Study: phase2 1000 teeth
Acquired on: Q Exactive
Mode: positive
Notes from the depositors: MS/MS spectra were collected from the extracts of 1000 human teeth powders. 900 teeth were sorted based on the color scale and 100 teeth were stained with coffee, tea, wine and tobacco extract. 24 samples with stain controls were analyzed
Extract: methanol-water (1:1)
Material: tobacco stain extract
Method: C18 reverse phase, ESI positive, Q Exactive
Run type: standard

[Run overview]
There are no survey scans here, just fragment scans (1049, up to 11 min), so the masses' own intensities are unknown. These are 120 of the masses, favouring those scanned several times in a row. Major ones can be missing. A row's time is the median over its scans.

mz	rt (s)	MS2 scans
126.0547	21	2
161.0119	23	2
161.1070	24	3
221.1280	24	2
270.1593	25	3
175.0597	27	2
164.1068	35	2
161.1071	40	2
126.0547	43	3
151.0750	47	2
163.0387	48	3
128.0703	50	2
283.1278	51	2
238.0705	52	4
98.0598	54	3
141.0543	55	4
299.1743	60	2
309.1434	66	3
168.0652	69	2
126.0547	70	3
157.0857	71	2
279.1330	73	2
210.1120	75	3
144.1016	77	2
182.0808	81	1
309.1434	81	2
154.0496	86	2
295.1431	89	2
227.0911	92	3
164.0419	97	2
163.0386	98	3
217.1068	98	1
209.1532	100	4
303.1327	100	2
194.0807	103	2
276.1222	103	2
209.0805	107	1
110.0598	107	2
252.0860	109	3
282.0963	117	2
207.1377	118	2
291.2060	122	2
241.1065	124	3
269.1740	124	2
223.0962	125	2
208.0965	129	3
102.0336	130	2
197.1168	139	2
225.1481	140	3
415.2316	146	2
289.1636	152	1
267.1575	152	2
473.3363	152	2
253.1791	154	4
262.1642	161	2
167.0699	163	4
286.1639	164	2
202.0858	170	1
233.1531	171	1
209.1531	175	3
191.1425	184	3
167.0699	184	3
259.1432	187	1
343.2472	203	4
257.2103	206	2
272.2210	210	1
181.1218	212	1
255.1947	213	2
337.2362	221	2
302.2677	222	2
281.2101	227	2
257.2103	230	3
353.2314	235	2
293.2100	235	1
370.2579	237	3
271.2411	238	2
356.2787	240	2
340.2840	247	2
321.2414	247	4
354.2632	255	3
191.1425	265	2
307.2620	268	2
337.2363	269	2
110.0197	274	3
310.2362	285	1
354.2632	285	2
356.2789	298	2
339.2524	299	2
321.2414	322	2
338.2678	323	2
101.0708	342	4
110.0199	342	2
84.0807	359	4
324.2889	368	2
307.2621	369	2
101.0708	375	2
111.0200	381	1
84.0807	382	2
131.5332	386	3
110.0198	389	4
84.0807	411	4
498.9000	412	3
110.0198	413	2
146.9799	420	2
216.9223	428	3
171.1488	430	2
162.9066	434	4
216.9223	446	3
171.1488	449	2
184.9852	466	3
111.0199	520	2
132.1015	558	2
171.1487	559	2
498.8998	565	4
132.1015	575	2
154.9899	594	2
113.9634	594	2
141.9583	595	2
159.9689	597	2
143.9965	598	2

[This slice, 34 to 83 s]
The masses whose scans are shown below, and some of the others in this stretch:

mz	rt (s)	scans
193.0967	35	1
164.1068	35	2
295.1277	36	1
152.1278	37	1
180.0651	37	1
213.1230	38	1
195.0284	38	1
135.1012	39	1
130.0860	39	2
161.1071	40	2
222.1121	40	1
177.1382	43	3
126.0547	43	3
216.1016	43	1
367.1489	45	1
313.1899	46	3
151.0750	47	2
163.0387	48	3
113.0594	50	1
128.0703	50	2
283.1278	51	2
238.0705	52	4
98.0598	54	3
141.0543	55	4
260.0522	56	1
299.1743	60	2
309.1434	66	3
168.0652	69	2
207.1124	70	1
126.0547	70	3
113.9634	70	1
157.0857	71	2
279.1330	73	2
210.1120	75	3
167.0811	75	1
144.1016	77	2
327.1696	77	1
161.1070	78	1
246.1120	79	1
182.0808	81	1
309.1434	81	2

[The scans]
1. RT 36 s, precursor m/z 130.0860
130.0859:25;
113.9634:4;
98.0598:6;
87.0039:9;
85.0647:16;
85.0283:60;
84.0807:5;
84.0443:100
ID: The ion is C6H12NO2+. (p = 1.00).
Peak assignments:
- 84.0443 = C4H6NO+
- 84.0807 = C5H10N+
- 85.0283 = C4H5O2+
- 85.0647 = C5H9O+
- 98.0598 = C5H8NO+
- 130.0859 = C6H12NO2+ (precursor)

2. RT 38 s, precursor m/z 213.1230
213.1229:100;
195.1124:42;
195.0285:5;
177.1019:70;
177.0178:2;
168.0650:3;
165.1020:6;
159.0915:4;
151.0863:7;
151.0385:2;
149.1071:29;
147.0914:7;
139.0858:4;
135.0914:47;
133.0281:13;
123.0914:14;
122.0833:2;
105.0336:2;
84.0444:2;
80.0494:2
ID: C10H17N2O3+; most likely C10H16N2O3 as [M+H]+. No structure assigned. (p = 0.97).
Peak assignments:
- 123.0914 = C7H11N2+
- 135.0914 = C8H11N2+
- 139.0858 = C7H11N2O+
- 147.0914 = C9H11N2+
- 149.1071 = C9H13N2+
- 151.0863 = C8H11N2O+
- 159.0915 = C10H11N2+
- 165.1020 = C9H13N2O+
- 177.1019 = C10H13N2O+
- 195.1124 = C10H15N2O2+
- 213.1229 = C10H17N2O3+ (precursor)
Ranked candidates for C10H16N2O3 [M+H]+:
- Cc1cnc(C)c(CC(O)C(O)CO)n1 (in silico): 0.08
- 4-(5,6-dimethylpyrazin-2-yl)butane-1,2,3-triol, Cc1ncc(CC(O)C(O)CO)nc1C: 0.07
- Cc1cnc(CC(O)C(O)CO)c(C)n1 (in silico): 0.04
- something else: 0.81

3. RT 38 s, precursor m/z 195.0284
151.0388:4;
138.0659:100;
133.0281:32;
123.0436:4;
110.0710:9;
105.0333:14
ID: Ion formula probably C9H7O5+.

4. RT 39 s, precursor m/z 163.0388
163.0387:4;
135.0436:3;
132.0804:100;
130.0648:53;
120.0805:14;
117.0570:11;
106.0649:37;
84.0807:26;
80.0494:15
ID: By mass alone: 84.0807 C5H10N+. Formula: undetermined. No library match.

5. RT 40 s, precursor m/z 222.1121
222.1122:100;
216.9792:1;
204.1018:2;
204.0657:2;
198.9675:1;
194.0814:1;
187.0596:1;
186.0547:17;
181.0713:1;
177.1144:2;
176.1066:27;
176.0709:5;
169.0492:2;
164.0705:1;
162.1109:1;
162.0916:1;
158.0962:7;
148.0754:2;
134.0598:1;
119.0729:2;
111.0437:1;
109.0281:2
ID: C12H16NO3+; most likely C12H15NO3 as [M+H]+. No structure assigned. (p = 0.98).
Peak assignments:
- 109.0281 = C6H5O2+
- 148.0754 = C9H10NO+
- 158.0962 = C11H12N+
- 176.0709 = C10H10NO2+
- 176.1066 = C11H14NO+
- 194.0814 = C10H12NO3+
- 204.1018 = C12H14NO2+
- 222.1122 = C12H16NO3+ (precursor)

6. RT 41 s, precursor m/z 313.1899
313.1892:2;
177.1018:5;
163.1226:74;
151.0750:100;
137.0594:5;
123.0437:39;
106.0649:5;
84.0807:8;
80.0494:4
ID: The ion is C19H25N2O2+. (p = 0.91).
Peak assignments:
- 84.0807 = C5H10N+
- 106.0649 = C7H8N+
- 123.0437 = C7H7O2+
- 137.0594 = C8H9O2+
- 151.0750 = C9H11O2+
- 163.1226 = C10H15N2+
- 177.1018 = C10H13N2O+
- 313.1892 = C19H25N2O2+ (precursor)

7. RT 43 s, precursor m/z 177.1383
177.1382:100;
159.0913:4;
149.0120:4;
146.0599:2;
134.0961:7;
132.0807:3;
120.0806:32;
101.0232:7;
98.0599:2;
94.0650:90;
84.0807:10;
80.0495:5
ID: The ion is C11H17N2+. (p = 1.00).
Peak assignments:
- 80.0495 = C5H6N+
- 84.0807 = C5H10N+
- 94.0650 = C6H8N+
- 120.0806 = C8H10N+
- 134.0961 = C9H12N+
- 177.1382 = C11H17N2+ (precursor)
Ranked candidates:
- N-Methylnicotinium, CN1CCCC1c1ccc[n+](C)c1 as [M]+: 0.20
- Methylnicotine, Cc1ccc(C2CCCN2C)cn1 as [M+H]+: 0.06
- something else: 0.74

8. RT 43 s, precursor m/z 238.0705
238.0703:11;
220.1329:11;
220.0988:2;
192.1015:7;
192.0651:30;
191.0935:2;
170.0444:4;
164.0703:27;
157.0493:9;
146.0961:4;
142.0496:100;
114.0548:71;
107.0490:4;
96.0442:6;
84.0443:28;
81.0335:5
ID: The ion is C11H12NO5+. (p = 1.00).
Peak assignments:
- 81.0335 = C5H5O+
- 84.0443 = C4H6NO+
- 96.0442 = C5H6NO+
- 114.0548 = C5H8NO2+
- 142.0496 = C6H8NO3+
- 157.0493 = C7H9O4+
- 164.0703 = C9H10NO2+
- 192.0651 = C10H10NO3+
- 238.0703 = C11H12NO5+ (precursor)

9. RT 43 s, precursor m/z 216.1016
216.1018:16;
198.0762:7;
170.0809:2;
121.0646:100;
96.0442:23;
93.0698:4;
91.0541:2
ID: C13H14NO2+; most likely C13H13NO2 as [M+H]+. No structure assigned. (p = 0.78). Likely class: Pyridines and derivatives.
Peak assignments:
- 93.0698 = C7H9+
- 96.0442 = C5H6NO+
- 121.0646 = C8H9O+
- 216.1018 = C13H14NO2+ (precursor)
Ranked candidates for C13H14NO2 [M]+:
- Oc1ccc(CC[n+]2cccc(O)c2)cc1 (in silico): 0.19
- something else: 0.81

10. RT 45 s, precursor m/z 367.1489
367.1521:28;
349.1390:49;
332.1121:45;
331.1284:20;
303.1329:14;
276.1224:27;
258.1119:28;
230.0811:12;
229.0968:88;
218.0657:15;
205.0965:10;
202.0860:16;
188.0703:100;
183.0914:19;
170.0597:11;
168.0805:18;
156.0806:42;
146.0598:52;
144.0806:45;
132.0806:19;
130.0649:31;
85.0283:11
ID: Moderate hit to 1-beta-D-Glucopyranosyl-L-tryptophan, NC(Cc1cn(C2OC(CO)C(O)C(O)C2O)c2ccccc12)C(=O)O; C17H22N2O7 as [M+H]+. The formula is firmer than the structure. Class: Nucleosides, nucleotides, and analogues > Nucleoside and nucleotide analogues.
Peak assignments:
- 85.0283 = C4H5O2+
- 130.0649 = C9H8N+
- 132.0806 = C9H10N+
- 144.0806 = C10H10N+
- 146.0598 = C9H8NO+
- 156.0806 = C11H10N+
- 168.0805 = C12H10N+
- 170.0597 = C11H8NO+
- 183.0914 = C12H11N2+
- 188.0703 = C11H10NO2+
- 202.0860 = C12H12NO2+
- 218.0657 = C8H12NO6+
- 229.0968 = C13H13N2O2+
- 230.0811 = C13H12NO3+
- 258.1119 = C15H16NO3+
- 276.1224 = C15H18NO4+
- 303.1329 = C16H19N2O4+
- 332.1121 = C17H18NO6+
- 367.1521 = C17H23N2O7+ (precursor)

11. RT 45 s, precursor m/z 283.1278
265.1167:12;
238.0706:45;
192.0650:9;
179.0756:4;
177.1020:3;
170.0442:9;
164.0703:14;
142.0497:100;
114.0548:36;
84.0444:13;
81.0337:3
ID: Formula only (level 4): C13H18N2O5, [M+H]+.
Peak assignments:
- 84.0444 = C4H6NO+
- 114.0548 = C5H8NO2+
- 142.0497 = C6H8NO3+
- 164.0703 = C9H10NO2+
- 170.0442 = C7H8NO4+
- 192.0650 = C10H10NO3+
- 238.0706 = C11H12NO5+

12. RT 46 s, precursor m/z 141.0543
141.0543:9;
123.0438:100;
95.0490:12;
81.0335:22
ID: C7H9O3+; most likely C7H8O3 as [M+H]+. No structure assigned. (p = 0.92).
Peak assignments:
- 81.0335 = C5H5O+
- 95.0490 = C6H7O+
- 123.0438 = C7H7O2+
- 141.0543 = C7H9O3+ (precursor)
Ranked candidates for C7H8O3 [M+H]+:
- 2-(2-oxopropyl)-2H-furan-5-one, CC(=O)CC1C=CC(=O)O1: 0.07
- 4-(2-oxopropyl)-2H-furan-5-one, CC(=O)CC1=CCOC1=O: 0.05
- 1-acetyl-3-oxabicyclo[3.1.0]hexan-2-one, CC(=O)C12CC1COC2=O: 0.04
- 5-acetyl-5-methylfuran-2-one, CC(=O)C1(C)C=CC(=O)O1: 0.03
- 4-acetyl-2,3-dihydropyran-6-one, CC(=O)C1=CC(=O)OCC1: 0.03
- something else: 0.78

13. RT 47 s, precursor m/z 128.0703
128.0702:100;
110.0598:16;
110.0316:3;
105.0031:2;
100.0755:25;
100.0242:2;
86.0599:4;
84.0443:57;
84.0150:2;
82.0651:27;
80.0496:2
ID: The ion is C6H10NO2+. (p = 1.00).
Peak assignments:
- 82.0651 = C5H8N+
- 84.0443 = C4H6NO+
- 86.0599 = C4H8NO+
- 100.0755 = C5H10NO+
- 110.0598 = C6H8NO+
- 128.0702 = C6H10NO2+ (precursor)
Ranked candidates for C6H11NO3 [M+H-H2O]+:
- 4-amino-5-oxohexanoic acid, CC(=O)C(N)CCC(=O)O: 0.13
- Allysine, NC(CCCC=O)C(=O)O: 0.03
- something else: 0.84

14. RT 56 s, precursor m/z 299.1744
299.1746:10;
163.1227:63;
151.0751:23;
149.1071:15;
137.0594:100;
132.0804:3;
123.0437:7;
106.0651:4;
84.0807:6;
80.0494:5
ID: The ion is C18H23N2O2+. (p = 0.92). Likely class: Phenols.
Peak assignments:
- 80.0494 = C5H6N+
- 84.0807 = C5H10N+
- 106.0651 = C7H8N+
- 123.0437 = C7H7O2+
- 137.0594 = C8H9O2+
- 149.1071 = C9H13N2+
- 151.0751 = C9H11O2+
- 163.1227 = C10H15N2+
- 299.1746 = C18H23N2O2+ (precursor)

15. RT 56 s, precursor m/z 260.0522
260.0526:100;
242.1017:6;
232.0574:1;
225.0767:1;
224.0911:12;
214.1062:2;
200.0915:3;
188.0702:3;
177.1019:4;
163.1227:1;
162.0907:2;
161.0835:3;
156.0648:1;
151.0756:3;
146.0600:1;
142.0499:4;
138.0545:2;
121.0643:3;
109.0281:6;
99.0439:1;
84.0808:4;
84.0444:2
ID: The ion is C11H11NNaO5+. Another ion of the same compound would help confirm this.

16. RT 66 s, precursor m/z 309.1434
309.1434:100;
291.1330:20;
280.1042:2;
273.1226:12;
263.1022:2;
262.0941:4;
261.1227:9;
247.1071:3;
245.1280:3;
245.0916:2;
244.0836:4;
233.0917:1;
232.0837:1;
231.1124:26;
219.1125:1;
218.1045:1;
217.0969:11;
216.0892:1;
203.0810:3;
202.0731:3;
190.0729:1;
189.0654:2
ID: C15H21N2O5+; most likely C15H20N2O5 as [M+H]+. No structure assigned. (p = 0.92).
Peak assignments:
- 189.0654 = C10H9N2O2+
- 202.0731 = C11H10N2O2+•
- 203.0810 = C11H11N2O2+
- 217.0969 = C12H13N2O2+
- 231.1124 = C13H15N2O2+
- 244.0836 = C13H12N2O3+•
- 245.0916 = C13H13N2O3+
- 245.1280 = C14H17N2O2+
- 247.1071 = C13H15N2O3+
- 261.1227 = C14H17N2O3+
- 262.0941 = C13H14N2O4+•
- 263.1022 = C13H15N2O4+
- 273.1226 = C15H17N2O3+
- 291.1330 = C15H19N2O4+
- 309.1434 = C15H21N2O5+ (precursor)

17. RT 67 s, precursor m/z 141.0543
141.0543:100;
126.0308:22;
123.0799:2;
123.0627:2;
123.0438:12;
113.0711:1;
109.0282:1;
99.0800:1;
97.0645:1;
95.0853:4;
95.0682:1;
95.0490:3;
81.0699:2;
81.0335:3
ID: C7H9O3+; most likely C7H8O3 as [M+H]+. No structure assigned. (p = 0.96). Likely class: Pyrans.
Peak assignments:
- 81.0335 = C5H5O+
- 95.0490 = C6H7O+
- 97.0645 = C6H9O+
- 123.0438 = C7H7O2+
- 126.0308 = C6H6O3+•
- 141.0543 = C7H9O3+ (precursor)
Ranked candidates for C7H8O3 [M+H]+:
- Ethyl maltol, CCc1occc(=O)c1O: 0.37
- 3-ethyl-5-hydroxypyran-4-one, CCc1cocc(O)c1=O: 0.09
- 2,6-dihydroxy-4-methylcyclohexa-2,5-dien-1-one, CC1C=C(O)C(=O)C(O)=C1: 0.05
- 3-Methoxycatechol, COc1cccc(O)c1O: 0.04
- something else: 0.45

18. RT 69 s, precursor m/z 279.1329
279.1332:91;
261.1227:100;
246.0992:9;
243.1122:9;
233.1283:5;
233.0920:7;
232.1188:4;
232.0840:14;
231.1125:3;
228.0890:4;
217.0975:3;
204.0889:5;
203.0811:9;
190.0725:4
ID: C14H19N2O4+; most likely C14H18N2O4 as [M+H]+. No structure assigned. (p = 0.85).
Peak assignments:
- 203.0811 = C11H11N2O2+
- 232.0840 = C12H12N2O3+•
- 233.0920 = C12H13N2O3+
- 233.1283 = C13H17N2O2+
- 243.1122 = C14H15N2O2+
- 261.1227 = C14H17N2O3+
- 279.1332 = C14H19N2O4+ (precursor)

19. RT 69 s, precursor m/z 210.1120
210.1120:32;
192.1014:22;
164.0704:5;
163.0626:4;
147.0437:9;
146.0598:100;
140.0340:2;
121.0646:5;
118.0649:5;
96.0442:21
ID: C11H16NO3+; most likely C11H15NO3 as [M+H]+. No structure assigned. (p = 0.92).
Peak assignments:
- 96.0442 = C5H6NO+
- 118.0649 = C8H8N+
- 121.0646 = C8H9O+
- 146.0598 = C9H8NO+
- 147.0437 = C9H7O2+
- 164.0704 = C9H10NO2+
- 192.1014 = C11H14NO2+
- 210.1120 = C11H16NO3+ (precursor)

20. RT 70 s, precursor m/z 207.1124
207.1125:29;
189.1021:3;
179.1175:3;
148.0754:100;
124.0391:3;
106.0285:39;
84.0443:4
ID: C11H15N2O2+; most likely C11H14N2O2 as [M+H]+. No structure assigned. (p = 0.89).
Peak assignments:
- 84.0443 = C4H6NO+
- 106.0285 = C6H4NO+
- 148.0754 = C9H10NO+
- 207.1125 = C11H15N2O2+ (precursor)
Ranked candidates for C11H14N2O2 [M+H]+:
- N-methyl-N-(4-oxo-4-pyridin-3-ylbutyl)formamide, CN(C=O)CCCC(=O)c1cccnc1: 0.44
- something else: 0.56

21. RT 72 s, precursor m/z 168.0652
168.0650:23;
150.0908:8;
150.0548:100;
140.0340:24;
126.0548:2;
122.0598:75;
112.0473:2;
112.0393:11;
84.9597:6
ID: C8H10NO3+; most likely C8H9NO3 as [M+H]+. No structure assigned. (p = 0.96).
Peak assignments:
- 112.0393 = C5H6NO2+
- 122.0598 = C7H8NO+
- 140.0340 = C6H6NO3+
- 150.0548 = C8H8NO2+
- 168.0650 = C8H10NO3+ (precursor)
Ranked candidates for C8H9NO3 [M+H]+:
- Pyridoxal, Cc1ncc(CO)c(C=O)c1O: 0.16
- 3-(5-hydroxy-2-pyridinyl)propanoic acid, O=C(O)CCc1ccc(O)cn1: 0.06
- 3-(3-hydroxy-2-pyridinyl)propanoic acid, O=C(O)CCc1ncccc1O: 0.06
- something else: 0.72

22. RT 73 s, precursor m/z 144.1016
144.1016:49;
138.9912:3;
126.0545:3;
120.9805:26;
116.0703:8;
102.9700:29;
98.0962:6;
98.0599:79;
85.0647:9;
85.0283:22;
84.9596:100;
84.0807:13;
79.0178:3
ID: The ion is C7H14NO2+.

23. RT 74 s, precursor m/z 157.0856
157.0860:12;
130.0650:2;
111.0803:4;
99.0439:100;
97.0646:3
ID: The ion is C8H13O3+. (p = 1.00).
Peak assignments:
- 99.0439 = C5H7O2+
- 157.0860 = C8H13O3+ (precursor)

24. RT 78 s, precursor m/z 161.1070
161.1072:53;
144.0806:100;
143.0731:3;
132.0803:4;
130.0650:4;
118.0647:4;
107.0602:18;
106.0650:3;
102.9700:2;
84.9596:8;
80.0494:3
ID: Anatabine, C10H12N2, [M+H]+, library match (level 2). SMILES C1=CCC(c2cccnc2)NC1.
Peak assignments:
- 107.0602 = C6H7N2+
- 118.0647 = C8H8N+
- 132.0803 = C9H10N+
- 144.0806 = C10H10N+
- 161.1072 = C10H13N2+ (precursor)

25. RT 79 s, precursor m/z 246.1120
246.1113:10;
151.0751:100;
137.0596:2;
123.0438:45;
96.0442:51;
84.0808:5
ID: The ion is C14H16NO3+. (p = 0.99).
Peak assignments:
- 84.0808 = C5H10N+
- 96.0442 = C5H6NO+
- 123.0438 = C7H7O2+
- 151.0751 = C9H11O2+
- 246.1113 = C14H16NO3+ (precursor)

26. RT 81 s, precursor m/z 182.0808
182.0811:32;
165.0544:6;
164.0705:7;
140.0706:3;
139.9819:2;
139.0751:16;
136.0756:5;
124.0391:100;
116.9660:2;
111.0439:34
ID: C9H12NO3+; most likely C9H11NO3 as [M+H]+. No structure assigned. (p = 0.97). Likely class: Pyridines and derivatives.
Peak assignments:
- 111.0439 = C6H7O2+
- 124.0391 = C6H6NO2+
- 136.0756 = C8H10NO+
- 139.0751 = C8H11O2+
- 164.0705 = C9H10NO2+
- 165.0544 = C9H9O3+
- 182.0811 = C9H12NO3+ (precursor)

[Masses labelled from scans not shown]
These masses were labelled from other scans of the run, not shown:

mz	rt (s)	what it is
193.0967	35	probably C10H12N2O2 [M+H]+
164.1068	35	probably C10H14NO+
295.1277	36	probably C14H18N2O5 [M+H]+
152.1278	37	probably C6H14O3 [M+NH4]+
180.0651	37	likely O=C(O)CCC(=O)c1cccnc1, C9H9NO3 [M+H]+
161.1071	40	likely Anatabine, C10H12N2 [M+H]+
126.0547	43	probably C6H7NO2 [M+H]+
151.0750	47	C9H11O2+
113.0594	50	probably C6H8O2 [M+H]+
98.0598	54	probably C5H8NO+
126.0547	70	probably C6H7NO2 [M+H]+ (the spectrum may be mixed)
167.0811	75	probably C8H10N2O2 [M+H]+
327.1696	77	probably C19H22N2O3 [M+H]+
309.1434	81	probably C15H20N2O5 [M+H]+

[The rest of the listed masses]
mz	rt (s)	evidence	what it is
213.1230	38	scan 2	probably C10H16N2O3 [M+H]+
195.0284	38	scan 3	tentatively C9H7O5+
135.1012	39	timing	probably [M+H]+ of the molecule that gives 152.1278 (C6H14O3)
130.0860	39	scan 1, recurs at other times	C6H12NO2+ (perhaps background, or a peak's tail)
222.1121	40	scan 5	probably C12H15NO3 [M+H]+
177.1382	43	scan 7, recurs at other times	C11H17N2+ (perhaps background, or a peak's tail)
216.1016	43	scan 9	probably C13H13NO2 [M+H]+
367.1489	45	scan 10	tentatively 1-beta-D-Glucopyranosyl-L-tryptophan or an isomer, C17H22N2O7 [M+H]+
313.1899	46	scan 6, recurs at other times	C19H25N2O2+ (perhaps background, or a peak's tail)
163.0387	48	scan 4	unlabelled
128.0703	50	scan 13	C6H10NO2+
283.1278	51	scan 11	probably C13H18N2O5 [M+H]+
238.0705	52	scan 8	C11H12NO5+
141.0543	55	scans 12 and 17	probably C7H8O3 [M+H]+
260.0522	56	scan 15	probably C11H11NNaO5+
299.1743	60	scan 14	C18H23N2O2+
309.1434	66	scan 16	probably C15H20N2O5 [M+H]+
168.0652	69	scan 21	probably C8H9NO3 [M+H]+
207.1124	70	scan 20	probably C11H14N2O2 [M+H]+
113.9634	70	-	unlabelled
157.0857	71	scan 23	C8H13O3+
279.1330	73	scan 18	probably C14H18N2O4 [M+H]+
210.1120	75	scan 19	probably C11H15NO3 [M+H]+
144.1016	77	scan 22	probably C7H14NO2+
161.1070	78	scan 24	putatively Anatabine, C10H12N2 [M+H]+
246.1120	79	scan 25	C14H16NO3+
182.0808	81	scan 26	probably C9H11NO3 [M+H]+

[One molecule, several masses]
- At 37 s, 2 masses probably come from one molecule, C6H14O3: 152.1278 [M+NH4]+ and 135.1012 [M+H]+.